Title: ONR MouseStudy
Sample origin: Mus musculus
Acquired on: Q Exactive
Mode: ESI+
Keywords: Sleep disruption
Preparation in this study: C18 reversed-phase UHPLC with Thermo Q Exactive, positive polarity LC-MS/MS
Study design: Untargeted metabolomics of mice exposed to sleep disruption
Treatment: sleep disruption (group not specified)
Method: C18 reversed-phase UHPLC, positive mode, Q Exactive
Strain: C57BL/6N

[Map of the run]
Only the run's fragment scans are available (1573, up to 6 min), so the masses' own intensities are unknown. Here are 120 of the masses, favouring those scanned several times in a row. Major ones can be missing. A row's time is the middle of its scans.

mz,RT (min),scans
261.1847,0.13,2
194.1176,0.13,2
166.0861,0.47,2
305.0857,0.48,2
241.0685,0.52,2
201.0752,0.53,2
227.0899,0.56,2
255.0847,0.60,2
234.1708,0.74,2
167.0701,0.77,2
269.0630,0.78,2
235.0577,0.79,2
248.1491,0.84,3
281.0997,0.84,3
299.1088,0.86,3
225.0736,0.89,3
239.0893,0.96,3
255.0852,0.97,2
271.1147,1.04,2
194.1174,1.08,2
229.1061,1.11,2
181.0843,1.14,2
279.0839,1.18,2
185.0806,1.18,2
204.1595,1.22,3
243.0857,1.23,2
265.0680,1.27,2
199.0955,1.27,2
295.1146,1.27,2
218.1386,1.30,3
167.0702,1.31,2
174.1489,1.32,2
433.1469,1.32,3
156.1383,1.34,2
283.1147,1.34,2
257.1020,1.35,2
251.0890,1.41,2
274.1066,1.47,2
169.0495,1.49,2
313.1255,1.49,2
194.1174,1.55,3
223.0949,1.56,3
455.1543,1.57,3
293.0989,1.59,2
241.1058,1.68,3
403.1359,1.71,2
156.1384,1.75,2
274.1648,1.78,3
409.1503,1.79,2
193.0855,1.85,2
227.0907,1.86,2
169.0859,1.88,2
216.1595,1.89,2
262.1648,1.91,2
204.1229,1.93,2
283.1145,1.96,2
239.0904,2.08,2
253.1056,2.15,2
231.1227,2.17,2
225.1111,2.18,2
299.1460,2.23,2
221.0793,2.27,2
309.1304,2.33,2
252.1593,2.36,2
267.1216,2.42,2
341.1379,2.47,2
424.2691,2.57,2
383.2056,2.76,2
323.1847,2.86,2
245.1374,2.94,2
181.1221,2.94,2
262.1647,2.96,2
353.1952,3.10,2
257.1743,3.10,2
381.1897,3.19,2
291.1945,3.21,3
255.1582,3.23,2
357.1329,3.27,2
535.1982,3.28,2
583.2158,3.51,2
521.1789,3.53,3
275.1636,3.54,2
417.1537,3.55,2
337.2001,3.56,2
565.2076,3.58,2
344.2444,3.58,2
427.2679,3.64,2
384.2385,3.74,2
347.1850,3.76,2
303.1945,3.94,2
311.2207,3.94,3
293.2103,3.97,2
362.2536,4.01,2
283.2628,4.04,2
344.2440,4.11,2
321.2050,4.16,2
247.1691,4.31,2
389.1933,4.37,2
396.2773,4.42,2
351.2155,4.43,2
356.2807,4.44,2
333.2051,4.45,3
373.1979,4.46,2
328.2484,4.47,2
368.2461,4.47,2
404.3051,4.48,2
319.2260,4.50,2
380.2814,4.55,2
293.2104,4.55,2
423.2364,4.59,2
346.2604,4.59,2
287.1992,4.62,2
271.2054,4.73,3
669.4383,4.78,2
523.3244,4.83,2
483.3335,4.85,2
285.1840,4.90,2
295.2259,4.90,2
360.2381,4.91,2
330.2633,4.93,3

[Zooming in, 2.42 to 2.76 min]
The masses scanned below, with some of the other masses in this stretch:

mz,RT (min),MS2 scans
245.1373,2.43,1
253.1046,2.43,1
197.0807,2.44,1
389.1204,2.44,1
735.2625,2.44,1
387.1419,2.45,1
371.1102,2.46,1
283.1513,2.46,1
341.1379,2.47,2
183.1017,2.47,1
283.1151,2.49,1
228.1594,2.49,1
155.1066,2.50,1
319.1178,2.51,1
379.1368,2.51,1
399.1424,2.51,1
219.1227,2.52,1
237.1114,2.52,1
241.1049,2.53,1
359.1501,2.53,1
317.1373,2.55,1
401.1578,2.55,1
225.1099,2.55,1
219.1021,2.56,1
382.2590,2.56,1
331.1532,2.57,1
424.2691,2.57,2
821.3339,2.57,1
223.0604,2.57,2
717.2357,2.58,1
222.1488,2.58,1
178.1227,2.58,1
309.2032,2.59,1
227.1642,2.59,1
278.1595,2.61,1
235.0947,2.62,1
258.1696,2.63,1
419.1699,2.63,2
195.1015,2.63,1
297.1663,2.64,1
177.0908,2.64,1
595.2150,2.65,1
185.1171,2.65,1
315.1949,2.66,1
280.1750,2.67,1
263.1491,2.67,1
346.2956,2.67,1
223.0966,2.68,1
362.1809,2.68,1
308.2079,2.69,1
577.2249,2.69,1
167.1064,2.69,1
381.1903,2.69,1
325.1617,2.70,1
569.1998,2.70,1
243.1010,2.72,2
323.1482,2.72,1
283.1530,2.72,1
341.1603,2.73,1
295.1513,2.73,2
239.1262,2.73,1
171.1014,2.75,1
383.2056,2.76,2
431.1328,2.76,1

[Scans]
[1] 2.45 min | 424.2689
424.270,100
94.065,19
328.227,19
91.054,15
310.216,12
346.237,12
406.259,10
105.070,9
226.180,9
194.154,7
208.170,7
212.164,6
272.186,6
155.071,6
Likely formula C23H37NO6 ([M+H]+, ion C23H38NO6+). Estimated probability 0.93.
Annotated peaks: 91.054 = C7H7+; 94.065 = C6H8N+; 105.070 = C8H9+; 155.071 = C8H11O3+; 194.154 = C12H20NO+; 208.170 = C13H22NO+; 212.164 = C12H22NO2+; 226.180 = C13H24NO2+ (loss of C10H14O4); 272.186 = C14H26NO4+ (loss of C9H12O2); 310.216 = C21H28NO+; 328.227 = C21H30NO2+; 346.237 = C21H32NO3+ (loss of C2H6O3); 406.259 = C23H36NO5+ (loss of H2O); 424.270 = precursor

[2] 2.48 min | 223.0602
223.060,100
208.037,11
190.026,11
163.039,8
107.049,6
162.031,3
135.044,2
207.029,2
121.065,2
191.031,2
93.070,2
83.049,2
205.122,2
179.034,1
The ion is C11H11O5+. Estimated probability 1.00.
Annotated peaks: 83.049 = C5H7O+ (loss of C6H4O4); 93.070 = C7H9+ (loss of C4H2O5); 107.049 = C7H7O+ (loss of C4H4O4); 121.065 = C8H9O+ (loss of C3H2O4); 135.044 = C8H7O2+ (loss of C3H4O3); 163.039 = C9H7O3+ (loss of C2H4O2); 179.034 = C9H7O4+ (loss of C2H4O); 207.029 = C10H7O5+ (loss of CH4); 223.060 = precursor

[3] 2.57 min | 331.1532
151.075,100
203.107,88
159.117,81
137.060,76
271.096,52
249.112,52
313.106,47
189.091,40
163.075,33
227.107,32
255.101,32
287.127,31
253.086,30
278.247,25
The ion is C19H23O5+. Estimated probability 0.99.
Annotated peaks: 137.060 = C8H9O2+ (loss of C11H14O3); 151.075 = C9H11O2+ (loss of C10H12O3); 159.117 = C12H15+ (loss of C7H8O5); 163.075 = C10H11O2+ (loss of C9H12O3); 189.091 = C12H13O2+ (loss of C7H10O3); 203.107 = C13H15O2+ (loss of C6H8O3); 227.107 = C15H15O2+ (loss of C4H8O3); 249.112 = C14H17O4+ (loss of C5H6O); 253.086 = C16H13O3+; 255.101 = C16H15O3+ (loss of C3H8O2); 271.096 = C16H15O4+ (loss of C3H8O); 287.127 = C17H19O4+ (loss of C2H4O)

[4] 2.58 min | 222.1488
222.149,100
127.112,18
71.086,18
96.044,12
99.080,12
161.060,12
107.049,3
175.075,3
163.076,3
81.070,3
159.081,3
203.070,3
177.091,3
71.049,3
The ion is C13H20NO2+. Estimated probability 0.99.
Annotated peaks: 71.049 = C4H7O+ (loss of C9H13NO); 71.086 = C5H11+ (loss of C8H9NO2); 81.070 = C6H9+ (loss of C7H11NO2); 96.044 = C5H6NO+ (loss of C8H14O); 99.080 = C6H11O+ (loss of C7H9NO); 107.049 = C7H7O+ (loss of C6H13NO); 127.112 = C8H15O+ (loss of C5H5NO); 159.081 = C11H11O+; 163.076 = C10H11O2+ (loss of C3H9N); 177.091 = C11H13O2+ (loss of C2H7N); 222.149 = precursor

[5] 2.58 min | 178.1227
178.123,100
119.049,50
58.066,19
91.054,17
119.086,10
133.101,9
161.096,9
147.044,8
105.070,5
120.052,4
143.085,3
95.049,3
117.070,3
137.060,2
The ion is C11H16NO+. Estimated probability 1.00.
Structure candidates for C11H16NO [M]+, most likely first: 0.16 (2-formylphenyl)methyl-trimethylazanium, C[N+](C)(C)Cc1ccccc1C=O; 0.09 trimethyl(phenacyl)azanium, C[N+](C)(C)CC(=O)c1ccccc1; 0.06 (3-formylphenyl)methyl-trimethylazanium, C[N+](C)(C)Cc1cccc(C=O)c1; 0.69 not listed
Annotated peaks: 58.066 = C3H8N+ (loss of C8H8O); 91.054 = C7H7+ (loss of C4H9NO); 95.049 = C6H7O+ (loss of C5H9N); 105.070 = C8H9+ (loss of C3H7NO); 117.070 = C9H9+ (loss of C2H7NO); 119.049 = C8H7O+ (loss of C3H9N); 119.086 = C9H11+ (loss of C2H5NO); 143.085 = C11H11+ (loss of H2O + NH3); 161.096 = C11H13O+ (loss of NH3); 178.123 = precursor

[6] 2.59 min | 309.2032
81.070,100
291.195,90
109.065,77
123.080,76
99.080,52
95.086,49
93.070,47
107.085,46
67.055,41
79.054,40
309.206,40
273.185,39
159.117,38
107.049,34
The ion is C18H29O4+. Estimated probability 1.00.
Annotated peaks: 67.055 = C5H7+; 79.054 = C6H7+; 81.070 = C6H9+; 93.070 = C7H9+; 95.086 = C7H11+; 99.080 = C6H11O+; 107.049 = C7H7O+; 107.085 = C8H11+; 109.065 = C7H9O+; 123.080 = C8H11O+ (loss of C10H18O3); 159.117 = C12H15+ (loss of C6H14O4); 273.185 = C18H25O2+ (loss of 2 H2O); 291.195 = C18H27O3+ (loss of H2O); 309.206 = precursor

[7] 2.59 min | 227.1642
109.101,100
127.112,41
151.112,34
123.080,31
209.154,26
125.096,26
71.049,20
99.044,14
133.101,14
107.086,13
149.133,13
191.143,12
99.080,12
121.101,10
The ion is C13H23O3+. Estimated probability 1.00.
Annotated peaks: 71.049 = C4H7O+ (loss of C9H16O2); 99.044 = C5H7O2+ (loss of C8H16O); 99.080 = C6H11O+ (loss of C7H12O2); 107.086 = C8H11+ (loss of C5H12O3); 109.101 = C8H13+ (loss of C5H10O3); 123.080 = C8H11O+ (loss of C5H12O2); 125.096 = C8H13O+ (loss of C5H10O2); 127.112 = C8H15O+ (loss of C5H8O2); 149.133 = C11H17+ (loss of C2H6O3); 151.112 = C10H15O+ (loss of C3H8O2); 191.143 = C13H19O+ (loss of 2 H2O); 209.154 = C13H21O2+ (loss of H2O)

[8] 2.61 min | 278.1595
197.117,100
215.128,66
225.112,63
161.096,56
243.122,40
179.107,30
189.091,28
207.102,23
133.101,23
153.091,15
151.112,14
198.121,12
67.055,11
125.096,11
Likely formula C12H20O6 ([M+NH4]+, ion C12H24NO6+). Estimated probability 0.96.
Structure candidates for C12H20O6 [M+NH4]+, most likely first: 0.14 O=C(O)CCCCCCCC(=O)CC(O)C(=O)O (in silico); 0.09 8-[(2S,4S)-2,4-dihydroxy-3-oxooxolan-2-yl]octanoic acid, O=C(O)CCCCCCCC1(O)OCC(O)C1=O; 0.77 not listed
Annotated peaks: 67.055 = C5H7+; 125.096 = C8H13O+ (loss of C4H11NO5); 151.112 = C10H15O+; 153.091 = C9H13O2+; 161.096 = C11H13O+; 179.107 = C11H15O2+; 189.091 = C12H13O2+; 197.117 = C11H17O3+; 207.102 = C12H15O3+; 215.128 = C11H19O4+ (loss of CH5NO2); 225.112 = C12H17O4+ (loss of 2 H2O + NH3); 243.122 = C12H19O5+ (loss of H2O + NH3)

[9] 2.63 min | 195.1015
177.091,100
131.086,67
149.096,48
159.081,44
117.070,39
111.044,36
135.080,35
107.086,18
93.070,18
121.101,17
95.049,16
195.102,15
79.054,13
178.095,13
The ion is C11H15O3+. Estimated probability 1.00.
Annotated peaks: 79.054 = C6H7+ (loss of C5H8O3); 93.070 = C7H9+ (loss of C4H6O3); 95.049 = C6H7O+ (loss of C5H8O2); 107.086 = C8H11+ (loss of C3H4O3); 111.044 = C6H7O2+ (loss of C5H8O); 117.070 = C9H9+ (loss of C2H6O3); 131.086 = C10H11+ (loss of CH2O2 + H2O); 135.080 = C9H11O+ (loss of C2H4O2); 149.096 = C10H13O+ (loss of CH2O2); 159.081 = C11H11O+ (loss of 2 H2O); 177.091 = C11H13O2+ (loss of H2O); 195.102 = precursor

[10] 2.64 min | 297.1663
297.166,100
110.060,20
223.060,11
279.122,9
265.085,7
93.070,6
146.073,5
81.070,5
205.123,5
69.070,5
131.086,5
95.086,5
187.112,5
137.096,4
Ion formula probably C14H26NaO5+. A better scan would help confirm this. Estimated probability 0.70.
Annotated peaks: 69.070 = C5H9+; 81.070 = C6H9+; 93.070 = C7H9+; 95.086 = C7H11+; 131.086 = C10H11+; 137.096 = C9H13O+; 187.112 = C13H15O+; 205.123 = C13H17O2+; 297.166 = precursor

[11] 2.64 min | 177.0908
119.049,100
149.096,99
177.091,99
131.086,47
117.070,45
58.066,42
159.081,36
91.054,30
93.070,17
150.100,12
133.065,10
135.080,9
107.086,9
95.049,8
The ion is C11H13O2+. Estimated probability 1.00.
Annotated peaks: 91.054 = C7H7+ (loss of C4H6O2); 93.070 = C7H9+ (loss of C4H4O2); 95.049 = C6H7O+ (loss of C5H6O); 107.086 = C8H11+ (loss of C3H2O2); 117.070 = C9H9+ (loss of C2H4O2); 119.049 = C8H7O+ (loss of C3H6O); 131.086 = C10H11+ (loss of CH2O2); 133.065 = C9H9O+ (loss of C2H4O); 135.080 = C9H11O+ (loss of C2H2O); 149.096 = C10H13O+ (loss of CO); 159.081 = C11H11O+ (loss of H2O); 177.091 = precursor

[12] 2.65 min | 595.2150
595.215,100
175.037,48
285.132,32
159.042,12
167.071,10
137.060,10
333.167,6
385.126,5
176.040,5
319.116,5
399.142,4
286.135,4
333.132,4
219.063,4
Likely formula C30H36O11 ([M+Na]+, ion C30H36NaO11+). A better scan would help confirm this. Estimated probability 0.89.
Structure candidates for C30H36O11 [M+Na]+, most likely first: 0.10 COc1cc(C(O)C(CO)Oc2ccc(C(O)C(CO)Oc3ccc(C=CCO)cc3OC)cc2OC)ccc1O (in silico); 0.05 COc1cc(C(O)C(CO)Oc2c(OC)cc(C3Oc4c(O)cc(CCCO)cc4C3CO)cc2OC)ccc1O (in silico); 0.03 COc1cc(C(O)C(CO)Oc2ccc(C3OC(c4ccc(O)c(OC)c4)C(CO)C3CO)cc2OC)ccc1O; 0.82 not listed
Annotated peaks: 137.060 = C8H9O2+; 159.042 = C8H8NaO2+; 167.071 = C9H11O3+; 175.037 = C8H8NaO3+; 219.063 = C10H12NaO4+; 333.167 = C17H26NaO5+; 595.215 = precursor

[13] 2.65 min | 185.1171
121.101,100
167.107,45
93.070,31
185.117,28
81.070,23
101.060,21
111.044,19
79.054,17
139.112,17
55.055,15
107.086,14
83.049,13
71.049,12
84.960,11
Likely formula C10H16O3 ([M+H]+, ion C10H17O3+). Estimated probability 0.89.
Annotated peaks: 55.055 = C4H7+ (loss of C6H10O3); 71.049 = C4H7O+ (loss of C6H10O2); 79.054 = C6H7+ (loss of C4H10O3); 81.070 = C6H9+ (loss of C4H8O3); 83.049 = C5H7O+ (loss of C5H10O2); 93.070 = C7H9+ (loss of C3H8O3); 101.060 = C5H9O2+ (loss of C5H8O); 107.086 = C8H11+ (loss of C2H6O3); 111.044 = C6H7O2+ (loss of C4H10O); 139.112 = C9H15O+ (loss of CH2O2); 167.107 = C10H15O2+ (loss of H2O); 185.117 = precursor

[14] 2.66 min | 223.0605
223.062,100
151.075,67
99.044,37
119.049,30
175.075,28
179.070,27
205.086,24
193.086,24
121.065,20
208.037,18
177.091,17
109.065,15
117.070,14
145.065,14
Likely formula C11H10O5 ([M+H]+, ion C11H11O5+). Estimated probability 1.00.
Structure candidates for C11H10O5 [M+H]+, most likely first: 0.14 Isofraxidin, COc1cc2ccc(=O)oc2c(OC)c1O; 0.05 Fraxidin, COc1cc2ccc(=O)oc2c(O)c1OC; 0.81 not listed
Annotated peaks: 99.044 = C5H7O2+ (loss of C6H4O3); 109.065 = C7H9O+ (loss of C4H2O4); 117.070 = C9H9+ (loss of C2H2O5); 119.049 = C8H7O+ (loss of C3H4O4); 121.065 = C8H9O+ (loss of C3H2O4); 145.065 = C10H9O+ (loss of CH2O4); 151.075 = C9H11O2+ (loss of C2O3); 179.070 = C10H11O3+ (loss of CO2); 223.062 = precursor

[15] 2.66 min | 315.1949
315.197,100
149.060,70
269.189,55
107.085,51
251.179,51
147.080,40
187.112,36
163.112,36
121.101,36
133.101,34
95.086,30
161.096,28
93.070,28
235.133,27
The ion is C20H27O3+. Estimated probability 1.00.
Annotated peaks: 93.070 = C7H9+; 95.086 = C7H11+; 107.085 = C8H11+; 147.080 = C10H11O+ (loss of C10H16O2); 149.060 = C9H9O2+ (loss of C11H18O); 161.096 = C11H13O+ (loss of C9H14O2); 163.112 = C11H15O+ (loss of C9H12O2); 187.112 = C13H15O+ (loss of C7H12O2); 235.133 = C14H19O3+ (loss of C6H8); 251.179 = C19H23+ (loss of CH2O2 + H2O); 269.189 = C19H25O+ (loss of CH2O2); 315.197 = precursor

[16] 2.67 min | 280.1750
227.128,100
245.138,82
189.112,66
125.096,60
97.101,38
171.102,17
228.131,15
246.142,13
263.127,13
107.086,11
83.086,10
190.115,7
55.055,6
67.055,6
Likely formula C12H22O6 ([M+NH4]+, ion C12H26NO6+). Estimated probability 1.00.
Annotated peaks: 55.055 = C4H7+; 67.055 = C5H7+; 83.086 = C6H11+ (loss of C6H15NO6); 97.101 = C7H13+ (loss of C5H13NO6); 107.086 = C8H11+; 125.096 = C8H13O+; 171.102 = C9H15O3+; 189.112 = C9H17O4+ (loss of C3H9NO2); 227.128 = C12H19O4+ (loss of 2 H2O + NH3); 245.138 = C12H21O5+ (loss of H2O + NH3)

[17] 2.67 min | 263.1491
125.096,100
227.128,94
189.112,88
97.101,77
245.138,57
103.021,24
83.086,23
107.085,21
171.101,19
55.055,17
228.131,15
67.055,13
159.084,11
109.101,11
Appears at about the same time as scan 16, and together they fit one molecule, C12H22O6, as [M+NH4]+ there and [M+H]+ here. [M+H]+ of C12H22O6. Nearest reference: MG 9:1;O2; the fit is partial. Only the carbons, unsaturation and extra oxygens of the chain are known. Compound class: monoacylglycerol.
Annotated peaks: 55.055 = C4H7+; 67.055 = C5H7+ (loss of C7H16O6); 83.086 = C6H11+ (loss of C6H12O6); 97.101 = C7H13+ (loss of C5H10O6); 107.085 = C8H11+; 109.101 = C8H13+ (loss of C4H10O6); 125.096 = C8H13O+ (loss of C4H10O5); 171.101 = C9H15O3+ (loss of C3H8O3); 189.112 = C9H17O4+ (loss of C3H6O2); 227.128 = C12H19O4+ (loss of 2 H2O); 245.138 = C12H21O5+ (loss of H2O)

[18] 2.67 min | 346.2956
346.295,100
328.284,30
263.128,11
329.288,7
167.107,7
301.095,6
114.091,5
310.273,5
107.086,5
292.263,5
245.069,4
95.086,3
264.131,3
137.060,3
Ion formula probably C19H40NO4+. Estimated probability 0.57.
Annotated peaks: 95.086 = C7H11+; 107.086 = C8H11+; 114.091 = C6H12NO+; 137.060 = C8H9O2+; 167.107 = C10H15O2+; 292.263 = C19H34NO+ (loss of 3 H2O); 310.273 = C19H36NO2+ (loss of 2 H2O); 328.284 = C19H38NO3+ (loss of H2O); 346.295 = precursor

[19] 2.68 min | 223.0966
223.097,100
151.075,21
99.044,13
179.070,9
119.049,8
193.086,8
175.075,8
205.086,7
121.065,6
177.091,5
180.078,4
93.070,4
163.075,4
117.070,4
The ion is C12H15O4+. Estimated probability 1.00.
Annotated peaks: 93.070 = C7H9+ (loss of C5H6O4); 99.044 = C5H7O2+ (loss of C7H8O2); 117.070 = C9H9+ (loss of C3H6O4); 119.049 = C8H7O+ (loss of C4H8O3); 121.065 = C8H9O+ (loss of C4H6O3); 151.075 = C9H11O2+ (loss of C3H4O2); 163.075 = C10H11O2+ (loss of C2H4O2); 175.075 = C11H11O2+ (loss of CH4O2); 177.091 = C11H13O2+ (loss of CH2O2); 179.070 = C10H11O3+ (loss of C2H4O); 193.086 = C11H13O3+ (loss of CH2O); 205.086 = C12H13O3+ (loss of H2O); 223.097 = precursor

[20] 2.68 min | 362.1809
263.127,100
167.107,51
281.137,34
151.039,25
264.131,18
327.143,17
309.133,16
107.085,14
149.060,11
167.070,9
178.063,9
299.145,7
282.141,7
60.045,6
Likely formula C16H24O8 ([M+NH4]+, ion C16H28NO8+). Estimated probability 0.80.
Annotated peaks: 107.085 = C8H11+; 149.060 = C9H9O2+; 151.039 = C8H7O3+; 167.070 = C9H11O3+ (loss of C7H17NO5); 167.107 = C10H15O2+ (loss of C6H13NO6); 263.127 = C15H19O4+; 281.137 = C15H21O5+; 309.133 = C16H21O6+ (loss of 2 H2O + NH3); 327.143 = C16H23O7+ (loss of H2O + NH3)

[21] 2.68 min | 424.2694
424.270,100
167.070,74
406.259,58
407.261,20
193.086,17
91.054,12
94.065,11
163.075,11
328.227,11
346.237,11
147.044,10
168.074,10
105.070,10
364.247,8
The ion is C23H38NO6+. Estimated probability 0.99.
Annotated peaks: 91.054 = C7H7+; 94.065 = C6H8N+; 105.070 = C8H9+; 147.044 = C9H7O2+; 163.075 = C10H11O2+; 167.070 = C9H11O3+; 193.086 = C11H13O3+; 328.227 = C21H30NO2+; 346.237 = C21H32NO3+ (loss of C2H6O3); 364.247 = C21H34NO4+ (loss of C2H4O2); 406.259 = C23H36NO5+ (loss of H2O); 424.270 = precursor

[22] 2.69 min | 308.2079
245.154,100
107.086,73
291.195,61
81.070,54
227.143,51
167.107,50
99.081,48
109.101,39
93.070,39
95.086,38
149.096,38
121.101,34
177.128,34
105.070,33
Fragments with one fitting formula: 109.101 C8H13+, 107.086 C8H11+, 105.070 C8H9+, 95.086 C7H11+, 93.070 C7H9+, 81.070 C6H9+.

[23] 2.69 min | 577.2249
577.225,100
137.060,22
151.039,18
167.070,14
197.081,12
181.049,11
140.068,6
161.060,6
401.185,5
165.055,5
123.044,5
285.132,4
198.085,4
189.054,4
Ion formula probably C27H38NaO12+. A better scan would help confirm this. Estimated probability 0.76.
Annotated peaks: 123.044 = C7H7O2+; 137.060 = C8H9O2+; 151.039 = C8H7O3+; 161.060 = C10H9O2+; 165.055 = C9H9O3+; 167.070 = C9H11O3+; 181.049 = C9H9O4+; 197.081 = C10H13O4+; 577.225 = precursor

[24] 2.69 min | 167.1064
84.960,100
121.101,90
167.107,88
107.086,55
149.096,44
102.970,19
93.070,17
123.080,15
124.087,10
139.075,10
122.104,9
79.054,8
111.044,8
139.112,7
Elutes with scan 13, and together they fit one molecule, C10H16O3, as [M+H]+ there and [M+H-H2O]+ here. The ion is then C10H15O2+.
Annotated peaks: 79.054 = C6H7+ (loss of C4H8O2); 93.070 = C7H9+ (loss of C3H6O2); 107.086 = C8H11+ (loss of C2H4O2); 111.044 = C6H7O2+ (loss of C4H8); 123.080 = C8H11O+ (loss of C2H4O); 139.075 = C8H11O2+ (loss of C2H4); 139.112 = C9H15O+ (loss of CO); 149.096 = C10H13O+ (loss of H2O); 167.107 = precursor

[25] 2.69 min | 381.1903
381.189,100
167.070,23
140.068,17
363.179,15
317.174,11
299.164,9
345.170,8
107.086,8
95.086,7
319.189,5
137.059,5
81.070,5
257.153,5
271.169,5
Likely formula C20H28O7 ([M+H]+, ion C20H29O7+). Estimated probability 0.91.
Annotated peaks: 81.070 = C6H9+; 95.086 = C7H11+; 107.086 = C8H11+; 137.059 = C8H9O2+; 167.070 = C9H11O3+; 257.153 = C17H21O2+ (loss of C3H8O5); 271.169 = C18H23O2+ (loss of C2H6O5); 299.164 = C19H23O3+; 317.174 = C19H25O4+ (loss of CH2O2 + H2O); 319.189 = C19H27O4+ (loss of CH2O3); 345.170 = C20H25O5+ (loss of 2 H2O); 363.179 = C20H27O6+ (loss of H2O); 381.189 = precursor

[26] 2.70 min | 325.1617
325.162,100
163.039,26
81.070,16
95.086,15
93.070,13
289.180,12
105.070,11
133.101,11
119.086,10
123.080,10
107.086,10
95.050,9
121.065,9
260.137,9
Ion formula probably C15H26NaO6+. A better scan would help confirm this. Estimated probability 0.62.
Annotated peaks: 81.070 = C6H9+; 93.070 = C7H9+; 95.050 = C6H7O+; 95.086 = C7H11+; 105.070 = C8H9+; 107.086 = C8H11+; 119.086 = C9H11+; 121.065 = C8H9O+; 123.080 = C8H11O+; 163.039 = C9H7O3+; 325.162 = precursor

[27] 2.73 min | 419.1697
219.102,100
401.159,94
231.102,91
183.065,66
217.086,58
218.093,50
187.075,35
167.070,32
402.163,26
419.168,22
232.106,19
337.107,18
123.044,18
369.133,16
Likely formula C22H26O8 ([M+H]+, ion C22H27O8+). Estimated probability 0.93.
Annotated peaks: 123.044 = C7H7O2+; 167.070 = C9H11O3+; 183.065 = C9H11O4+; 187.075 = C12H11O2+; 217.086 = C13H13O3+; 219.102 = C13H15O3+; 231.102 = C14H15O3+ (loss of C8H12O5); 337.107 = C20H17O5+; 369.133 = C21H21O6+; 401.159 = C22H25O7+ (loss of H2O); 419.168 = precursor

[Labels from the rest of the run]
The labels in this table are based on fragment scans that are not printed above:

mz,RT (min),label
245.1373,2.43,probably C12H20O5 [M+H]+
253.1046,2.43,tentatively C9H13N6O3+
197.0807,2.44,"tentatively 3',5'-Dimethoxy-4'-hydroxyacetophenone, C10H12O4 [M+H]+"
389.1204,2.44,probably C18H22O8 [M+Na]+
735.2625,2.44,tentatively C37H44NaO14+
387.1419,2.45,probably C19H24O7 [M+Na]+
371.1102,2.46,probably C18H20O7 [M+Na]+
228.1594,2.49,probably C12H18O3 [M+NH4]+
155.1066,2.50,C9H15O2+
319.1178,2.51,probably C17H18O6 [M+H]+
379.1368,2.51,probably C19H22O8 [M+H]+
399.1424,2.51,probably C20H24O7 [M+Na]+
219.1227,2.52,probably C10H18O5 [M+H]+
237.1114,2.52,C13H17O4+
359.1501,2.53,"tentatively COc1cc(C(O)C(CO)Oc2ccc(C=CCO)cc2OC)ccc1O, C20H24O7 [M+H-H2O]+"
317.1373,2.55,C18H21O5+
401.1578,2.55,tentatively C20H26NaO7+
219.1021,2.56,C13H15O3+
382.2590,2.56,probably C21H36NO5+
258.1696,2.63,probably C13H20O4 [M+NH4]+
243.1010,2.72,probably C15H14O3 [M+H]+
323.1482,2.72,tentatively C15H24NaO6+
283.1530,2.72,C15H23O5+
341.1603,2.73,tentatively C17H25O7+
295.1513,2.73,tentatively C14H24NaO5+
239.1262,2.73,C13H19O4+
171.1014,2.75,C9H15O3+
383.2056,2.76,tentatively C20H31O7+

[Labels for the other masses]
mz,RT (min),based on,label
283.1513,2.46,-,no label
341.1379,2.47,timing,probably [M+H-2H2O]+ of the molecule that gives 359.1501 (tentatively COc1cc(C(O)C(CO)Oc2ccc(C=CCO)cc2OC)ccc1O)
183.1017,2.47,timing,probably [M+H-2H2O]+ of the molecule that gives 219.1227 (C10H18O5)
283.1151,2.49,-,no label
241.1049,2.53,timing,probably [M+Na]+ of the molecule that gives 219.1227 (C10H18O5)
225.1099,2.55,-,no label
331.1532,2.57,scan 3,C19H23O5+
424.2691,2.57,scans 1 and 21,probably C23H37NO6 [M+H]+
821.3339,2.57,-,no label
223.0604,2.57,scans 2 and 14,probably C11H10O5 [M+H]+
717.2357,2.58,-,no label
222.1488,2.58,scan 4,C13H20NO2+
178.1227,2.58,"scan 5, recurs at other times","C11H16NO+ (perhaps background, or a peak's tail)"
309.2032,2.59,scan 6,C18H29O4+
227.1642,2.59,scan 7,C13H23O3+
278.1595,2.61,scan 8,probably C12H20O6 [M+NH4]+
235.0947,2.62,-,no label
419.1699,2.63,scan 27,probably C22H26O8 [M+H]+
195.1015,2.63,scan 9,C11H15O3+
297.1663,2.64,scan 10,tentatively C14H26NaO5+
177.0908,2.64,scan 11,C11H13O2+
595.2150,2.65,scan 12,probably C30H36O11 [M+Na]+
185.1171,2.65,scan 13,probably C10H16O3 [M+H]+
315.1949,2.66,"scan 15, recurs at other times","C20H27O3+ (perhaps background, or a peak's tail)"
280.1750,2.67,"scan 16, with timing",probably [M+NH4]+ of the molecule that gives 263.1491 (tentatively MG 9:1;O2 or an isomer)
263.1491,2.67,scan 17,"tentatively MG 9:1;O2 or an isomer, C12H22O6 [M+H]+"
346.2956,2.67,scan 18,tentatively C19H40NO4+
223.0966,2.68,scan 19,C12H15O4+
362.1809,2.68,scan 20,probably C16H24O8 [M+NH4]+
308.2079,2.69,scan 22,no label
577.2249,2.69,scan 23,tentatively C27H38NaO12+
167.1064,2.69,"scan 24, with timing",probably [M+H-H2O]+ of the molecule that gives 185.1171 (C10H16O3)
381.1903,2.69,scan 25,probably C20H28O7 [M+H]+
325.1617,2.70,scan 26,tentatively C15H26NaO6+
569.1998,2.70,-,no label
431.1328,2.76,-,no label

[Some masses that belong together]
- At 2.52 min, 3 masses probably come from one molecule, C10H18O5: 219.1227 [M+H]+, 241.1049 [M+Na]+ and 183.1017 [M+H-2H2O]+.
- At 2.53 min, 2 masses probably come from one molecule, tentatively COc1cc(C(O)C(CO)Oc2ccc(C=CCO)cc2OC)ccc1O (C20H24O7): 359.1501 [M+H-H2O]+ and 341.1379 [M+H-2H2O]+.
- At 2.65 min, 2 masses probably come from one molecule, C10H16O3: 185.1171 [M+H]+ and 167.1064 [M+H-H2O]+.
- At 2.67 min, 2 masses probably come from one molecule, tentatively MG 9:1;O2 or an isomer (C12H22O6): 263.1491 [M+H]+ and 280.1750 [M+NH4]+.